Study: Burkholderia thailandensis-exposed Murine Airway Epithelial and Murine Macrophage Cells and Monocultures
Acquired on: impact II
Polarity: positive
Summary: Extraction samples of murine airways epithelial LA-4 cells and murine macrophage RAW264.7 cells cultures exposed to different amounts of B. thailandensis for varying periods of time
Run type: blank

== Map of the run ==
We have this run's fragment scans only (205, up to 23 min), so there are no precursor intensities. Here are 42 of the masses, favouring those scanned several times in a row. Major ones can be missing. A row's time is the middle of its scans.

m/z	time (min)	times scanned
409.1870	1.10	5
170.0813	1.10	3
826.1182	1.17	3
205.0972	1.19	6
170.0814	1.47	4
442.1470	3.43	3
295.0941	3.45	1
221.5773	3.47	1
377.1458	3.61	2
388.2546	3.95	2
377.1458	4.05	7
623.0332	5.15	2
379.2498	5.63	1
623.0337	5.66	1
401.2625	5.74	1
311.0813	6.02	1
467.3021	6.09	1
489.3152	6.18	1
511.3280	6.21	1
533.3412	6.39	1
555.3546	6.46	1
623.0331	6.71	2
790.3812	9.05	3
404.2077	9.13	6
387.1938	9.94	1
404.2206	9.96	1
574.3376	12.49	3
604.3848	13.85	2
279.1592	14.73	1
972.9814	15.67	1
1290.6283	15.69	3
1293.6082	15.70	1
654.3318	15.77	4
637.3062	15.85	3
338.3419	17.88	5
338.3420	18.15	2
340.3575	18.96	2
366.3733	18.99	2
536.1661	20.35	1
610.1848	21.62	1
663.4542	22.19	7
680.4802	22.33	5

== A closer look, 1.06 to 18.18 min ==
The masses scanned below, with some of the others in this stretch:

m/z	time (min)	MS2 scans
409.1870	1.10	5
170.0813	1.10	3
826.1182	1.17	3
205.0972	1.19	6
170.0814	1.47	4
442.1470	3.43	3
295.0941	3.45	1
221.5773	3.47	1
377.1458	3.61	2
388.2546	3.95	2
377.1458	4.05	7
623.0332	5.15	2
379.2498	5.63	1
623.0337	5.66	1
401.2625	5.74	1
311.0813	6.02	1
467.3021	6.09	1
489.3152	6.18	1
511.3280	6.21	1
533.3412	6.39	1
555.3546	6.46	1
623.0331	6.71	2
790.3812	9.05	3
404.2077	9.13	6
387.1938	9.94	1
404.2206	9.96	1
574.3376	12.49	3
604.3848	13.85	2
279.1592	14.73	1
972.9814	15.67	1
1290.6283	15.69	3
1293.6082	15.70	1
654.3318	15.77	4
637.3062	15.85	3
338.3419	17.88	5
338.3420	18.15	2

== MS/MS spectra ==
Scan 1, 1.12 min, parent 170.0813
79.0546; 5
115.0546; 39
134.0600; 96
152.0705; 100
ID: Likely formula C8H11NO3 ([M+H]+, ion C8H12NO3+). Confidence 0.91.
Chance of each structure for C8H11NO3 [M+H]+:
pyridoxine, Cc1ncc(CO)c(CO)c1O 44%
other 56%

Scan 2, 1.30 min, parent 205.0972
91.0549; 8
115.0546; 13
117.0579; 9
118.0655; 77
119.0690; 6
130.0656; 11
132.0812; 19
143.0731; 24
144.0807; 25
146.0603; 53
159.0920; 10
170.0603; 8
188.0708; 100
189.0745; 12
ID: Neutral formula C11H12N2O2 ([M+H]+); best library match Tryptophan, SMILES NC(Cc1c[nH]c2ccccc12)C(=O)O. Compound class: Indoles and derivatives.

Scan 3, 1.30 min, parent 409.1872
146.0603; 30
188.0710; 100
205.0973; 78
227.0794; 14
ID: Ion formula C22H25N4O4+; adduct and structure open. Confidence 0.99. Class: Indoles and derivatives.

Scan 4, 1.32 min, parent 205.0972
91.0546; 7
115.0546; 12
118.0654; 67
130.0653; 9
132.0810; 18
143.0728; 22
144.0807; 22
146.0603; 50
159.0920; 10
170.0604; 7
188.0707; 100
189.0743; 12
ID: [M+H]+ of Tryptophan (C11H12N2O2); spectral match. NC(Cc1c[nH]c2ccccc12)C(=O)O

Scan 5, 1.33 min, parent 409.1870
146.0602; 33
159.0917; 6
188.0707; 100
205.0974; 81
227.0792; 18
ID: Ion formula C22H25N4O4+; adduct and structure open. Confidence 0.99. Class: Indoles and derivatives.

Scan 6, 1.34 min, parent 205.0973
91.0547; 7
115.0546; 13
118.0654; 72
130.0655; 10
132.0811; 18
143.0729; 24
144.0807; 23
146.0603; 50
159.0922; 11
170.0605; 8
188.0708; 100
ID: Level 2: Tryptophan | C11H12N2O2 | [M+H]+ | NC(Cc1c[nH]c2ccccc12)C(=O)O. (Organoheterocyclic compounds > Indoles and derivatives)

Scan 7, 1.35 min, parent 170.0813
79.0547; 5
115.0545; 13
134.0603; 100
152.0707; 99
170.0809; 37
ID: Likely formula C8H11NO3 ([M+H]+, ion C8H12NO3+). Confidence 0.97.
Chance of each structure for C8H11NO3 [M+H]+:
pyridoxine, Cc1ncc(CO)c(CO)c1O 44%
2,5-bis(hydroxymethyl)-4-methylpyridin-3-ol, Cc1c(CO)cnc(CO)c1O 7%
3-hydroxy-5-(1-hydroxyethyl)-2-methyl-3H-pyridin-4-one, CC1=NC=C(C(C)O)C(=O)C1O 5%
other 44%

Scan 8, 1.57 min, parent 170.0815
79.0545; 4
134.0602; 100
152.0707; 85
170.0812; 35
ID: Likely formula C8H11NO3 ([M+H]+, ion C8H12NO3+). Confidence 0.97.
Chance of each structure for C8H11NO3 [M+H]+:
pyridoxine, Cc1ncc(CO)c(CO)c1O 43%
3-hydroxy-5-(1-hydroxyethyl)-2-methyl-1H-pyridin-4-one, Cc1[nH]cc(C(C)O)c(=O)c1O 15%
CC1NC=C(C=O)C(CO)=C1O 5%
other 37%

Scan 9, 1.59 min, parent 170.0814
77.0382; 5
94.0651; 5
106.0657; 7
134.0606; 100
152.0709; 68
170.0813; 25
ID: Likely formula C8H11NO3 ([M+H]+, ion C8H12NO3+). Confidence 0.81.
Chance of each structure for C8H11NO3 [M+H]+:
pyridoxine, Cc1ncc(CO)c(CO)c1O 32%
2,5-bis(hydroxymethyl)-4-methylpyridin-3-ol, Cc1c(CO)cnc(CO)c1O 5%
5,6-bis(hydroxymethyl)-2-methylpyridin-3-ol, Cc1nc(CO)c(CO)cc1O 4%
other 59%

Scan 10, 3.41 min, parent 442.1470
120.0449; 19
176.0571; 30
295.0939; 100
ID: C19H19N7O6, seen as [M+H]+; assigned to folic acid, Nc1nc(=O)c2nc(CNc3ccc(C(=O)NC(CCC(=O)O)C(=O)O)cc3)cnc2[nH]1. Confidence 0.98. Class: Carboxylic acids and derivatives.
Chance of each structure for C19H19N7O6 [M+H]+:
folic acid, Nc1nc(=O)c2nc(CNc3ccc(C(=O)NC(CCC(=O)O)C(=O)O)cc3)cnc2[nH]1 98%
other 2%

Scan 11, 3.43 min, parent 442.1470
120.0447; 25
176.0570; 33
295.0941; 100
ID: C19H19N7O6, seen as [M+H]+; assigned to folic acid, Nc1nc(=O)c2nc(CNc3ccc(C(=O)NC(CCC(=O)O)C(=O)O)cc3)cnc2[nH]1. Confidence 0.98. Class: Carboxylic acids and derivatives.
Chance of each structure for C19H19N7O6 [M+H]+:
folic acid, Nc1nc(=O)c2nc(CNc3ccc(C(=O)NC(CCC(=O)O)C(=O)O)cc3)cnc2[nH]1 98%
other 2%

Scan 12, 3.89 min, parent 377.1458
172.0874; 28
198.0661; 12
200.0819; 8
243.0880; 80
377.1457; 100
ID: [M+H]+, C17H20N4O6, Cc1cc2nc3c(=O)[nH]c(=O)nc-3n(CC(O)C(O)C(O)CO)c2cc1C, Riboflavin [level 2]

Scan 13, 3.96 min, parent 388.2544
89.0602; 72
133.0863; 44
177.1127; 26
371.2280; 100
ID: C16H34O9, seen as [M+NH4]+; assigned to Octaethylene glycol, OCCOCCOCCOCCOCCOCCOCCOCCO. Confidence 0.92. Class: Organooxygen compounds.
Chance of each structure for C16H34O9 [M+NH4]+:
Octaethylene glycol, OCCOCCOCCOCCOCCOCCOCCOCCO 92%
other 8%

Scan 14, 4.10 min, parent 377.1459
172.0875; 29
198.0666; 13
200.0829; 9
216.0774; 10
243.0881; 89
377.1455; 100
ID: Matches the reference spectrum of Riboflavin. Formula C17H20N4O6, ion [M+H]+, structure Cc1cc2nc3c(=O)[nH]c(=O)nc-3n(CC(O)C(O)C(O)CO)c2cc1C. Compound class: Organoheterocyclic compounds > Pteridines and derivatives.

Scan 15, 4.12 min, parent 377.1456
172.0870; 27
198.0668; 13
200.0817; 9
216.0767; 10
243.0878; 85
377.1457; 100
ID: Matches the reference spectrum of Riboflavin. Formula C17H20N4O6, ion [M+H]+, structure Cc1cc2nc3c(=O)[nH]c(=O)nc-3n(CC(O)C(O)C(O)CO)c2cc1C.

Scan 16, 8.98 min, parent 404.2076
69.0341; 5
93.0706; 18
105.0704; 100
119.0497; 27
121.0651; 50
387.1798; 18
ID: Likely formula C22H26O6 ([M+NH4]+, ion C22H30NO6+). Confidence 0.94.
Chance of each structure for C22H26O6 [M+NH4]+:
Cc1ccc(C2OC3COC(c4ccc(C)cc4)OC3C(C(O)CO)O2)cc1 47%
Cc1ccc(C2OCC(C(O)C(O)C3COC(c4ccc(C)cc4)O3)O2)cc1 9%
Cc1ccccc1C1OC2COC(c3ccccc3C)OC2C(C(O)CO)O1 4%
Cc1ccc(C2OCC(C3OC(c4ccc(C)cc4)OC3C(O)CO)O2)cc1 3%
other 37%

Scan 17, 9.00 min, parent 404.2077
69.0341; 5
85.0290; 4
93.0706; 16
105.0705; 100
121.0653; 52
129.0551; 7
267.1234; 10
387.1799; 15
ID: Likely formula C22H26O6 ([M+NH4]+, ion C22H30NO6+). Confidence 0.95.
Chance of each structure for C22H26O6 [M+NH4]+:
Cc1ccc(C2OC3COC(c4ccc(C)cc4)OC3C(C(O)CO)O2)cc1 47%
Cc1ccc(C2OCC(C(O)C(O)C3COC(c4ccc(C)cc4)O3)O2)cc1 9%
Cc1ccccc1C1OC2COC(c3ccccc3C)OC2C(C(O)CO)O1 4%
Cc1ccc(C2OCC(C3OC(c4ccc(C)cc4)OC3C(O)CO)O2)cc1 3%
other 37%

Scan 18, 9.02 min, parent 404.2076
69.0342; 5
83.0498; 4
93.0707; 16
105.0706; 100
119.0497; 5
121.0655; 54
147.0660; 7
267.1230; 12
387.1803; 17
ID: Ion formula C22H30NO6+; adduct and structure open. Confidence 1.00.

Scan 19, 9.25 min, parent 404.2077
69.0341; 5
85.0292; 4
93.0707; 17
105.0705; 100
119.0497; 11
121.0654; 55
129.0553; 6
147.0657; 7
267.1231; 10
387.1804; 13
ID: Likely formula C22H26O6 ([M+NH4]+, ion C22H30NO6+). Confidence 0.96.
Chance of each structure for C22H26O6 [M+NH4]+:
Cc1ccc(C2OC3COC(c4ccc(C)cc4)OC3C(C(O)CO)O2)cc1 47%
Cc1ccc(C2OCC(C(O)C(O)C3COC(c4ccc(C)cc4)O3)O2)cc1 9%
Cc1ccccc1C1OC2COC(c3ccccc3C)OC2C(C(O)CO)O1 4%
Cc1ccc(C2OCC(C3OC(c4ccc(C)cc4)OC3C(O)CO)O2)cc1 3%
other 37%

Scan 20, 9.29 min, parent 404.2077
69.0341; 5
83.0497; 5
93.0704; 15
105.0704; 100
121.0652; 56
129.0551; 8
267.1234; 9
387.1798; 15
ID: Likely formula C22H26O6 ([M+NH4]+, ion C22H30NO6+). Confidence 0.95.
Chance of each structure for C22H26O6 [M+NH4]+:
Cc1ccc(C2OC3COC(c4ccc(C)cc4)OC3C(C(O)CO)O2)cc1 47%
Cc1ccc(C2OCC(C(O)C(O)C3COC(c4ccc(C)cc4)O3)O2)cc1 9%
Cc1ccccc1C1OC2COC(c3ccccc3C)OC2C(C(O)CO)O1 4%
Cc1ccc(C2OCC(C3OC(c4ccc(C)cc4)OC3C(O)CO)O2)cc1 3%
other 37%

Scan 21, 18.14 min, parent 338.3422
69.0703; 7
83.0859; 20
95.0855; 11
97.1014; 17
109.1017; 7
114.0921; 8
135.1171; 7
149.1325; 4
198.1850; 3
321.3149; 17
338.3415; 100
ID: [M+H]+ of C22H43NO. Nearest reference: FA 22:1 amide; the fit is partial.

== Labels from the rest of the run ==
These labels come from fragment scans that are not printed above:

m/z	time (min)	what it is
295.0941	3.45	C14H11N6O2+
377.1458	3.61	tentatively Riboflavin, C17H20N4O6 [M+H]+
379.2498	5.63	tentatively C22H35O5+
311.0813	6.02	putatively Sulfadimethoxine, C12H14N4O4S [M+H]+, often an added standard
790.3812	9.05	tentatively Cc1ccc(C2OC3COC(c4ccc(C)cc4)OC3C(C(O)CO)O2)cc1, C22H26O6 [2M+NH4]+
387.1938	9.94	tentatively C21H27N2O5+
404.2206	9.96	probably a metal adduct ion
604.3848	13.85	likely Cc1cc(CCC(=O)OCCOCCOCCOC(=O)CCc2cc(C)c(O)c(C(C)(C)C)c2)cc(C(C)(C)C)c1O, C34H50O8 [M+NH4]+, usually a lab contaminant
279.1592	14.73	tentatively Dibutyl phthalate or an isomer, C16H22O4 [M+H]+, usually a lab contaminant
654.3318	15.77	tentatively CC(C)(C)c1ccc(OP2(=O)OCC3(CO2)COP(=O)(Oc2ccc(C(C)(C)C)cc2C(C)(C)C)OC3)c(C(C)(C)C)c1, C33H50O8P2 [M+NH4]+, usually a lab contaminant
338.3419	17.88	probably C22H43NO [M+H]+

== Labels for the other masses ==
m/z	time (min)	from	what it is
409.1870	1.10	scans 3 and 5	C22H25N4O4+
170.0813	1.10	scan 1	probably C8H11NO3 [M+H]+
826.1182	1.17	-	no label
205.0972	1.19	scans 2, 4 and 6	putatively Tryptophan, C11H12N2O2 [M+H]+
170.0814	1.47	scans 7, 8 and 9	probably C8H11NO3 [M+H]+
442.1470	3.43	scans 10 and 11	folic acid, C19H19N7O6 [M+H]+
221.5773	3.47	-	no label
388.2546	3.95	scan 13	Octaethylene glycol, C16H34O9 [M+NH4]+, usually a lab contaminant
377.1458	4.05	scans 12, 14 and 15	putatively Riboflavin, C17H20N4O6 [M+H]+
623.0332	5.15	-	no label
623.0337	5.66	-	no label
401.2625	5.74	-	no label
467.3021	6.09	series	likely an ethoxylated polymer, one of a series with steps of C2H4O
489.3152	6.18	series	likely an ethoxylated polymer, one of a series with steps of C2H4O
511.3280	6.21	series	likely an ethoxylated polymer, one of a series with steps of C2H4O
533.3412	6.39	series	likely an ethoxylated polymer, one of a series with steps of C2H4O
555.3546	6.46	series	likely an ethoxylated polymer, one of a series with steps of C2H4O
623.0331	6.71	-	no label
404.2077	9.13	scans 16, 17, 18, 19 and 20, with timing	probably [M+NH4]+ of the molecule that gives 790.3812 (C22H26O6)
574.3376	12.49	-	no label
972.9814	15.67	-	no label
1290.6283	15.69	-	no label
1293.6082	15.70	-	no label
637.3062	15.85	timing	probably [M+H]+ of the molecule that gives 654.3318 (C33H50O8P2), usually a lab contaminant
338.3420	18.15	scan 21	tentatively FA 22:1 amide or an isomer, C22H43NO [M+H]+, usually a lab contaminant

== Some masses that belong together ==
- At 9.05 min, 2 masses probably come from one molecule, tentatively Cc1ccc(C2OC3COC(c4ccc(C)cc4)OC3C(C(O)CO)O2)cc1 (C22H26O6): 790.3812 [2M+NH4]+ and 404.2077 [M+NH4]+.
- At 15.77 min, 2 masses probably come from one molecule, tentatively CC(C)(C)c1ccc(OP2(=O)OCC3(CO2)COP(=O)(Oc2ccc(C(C)(C)C)cc2C(C)(C)C)OC3)c(C(C)(C)C)c1 (C33H50O8P2), usually a lab contaminant: 654.3318 [M+NH4]+ and 637.3062 [M+H]+.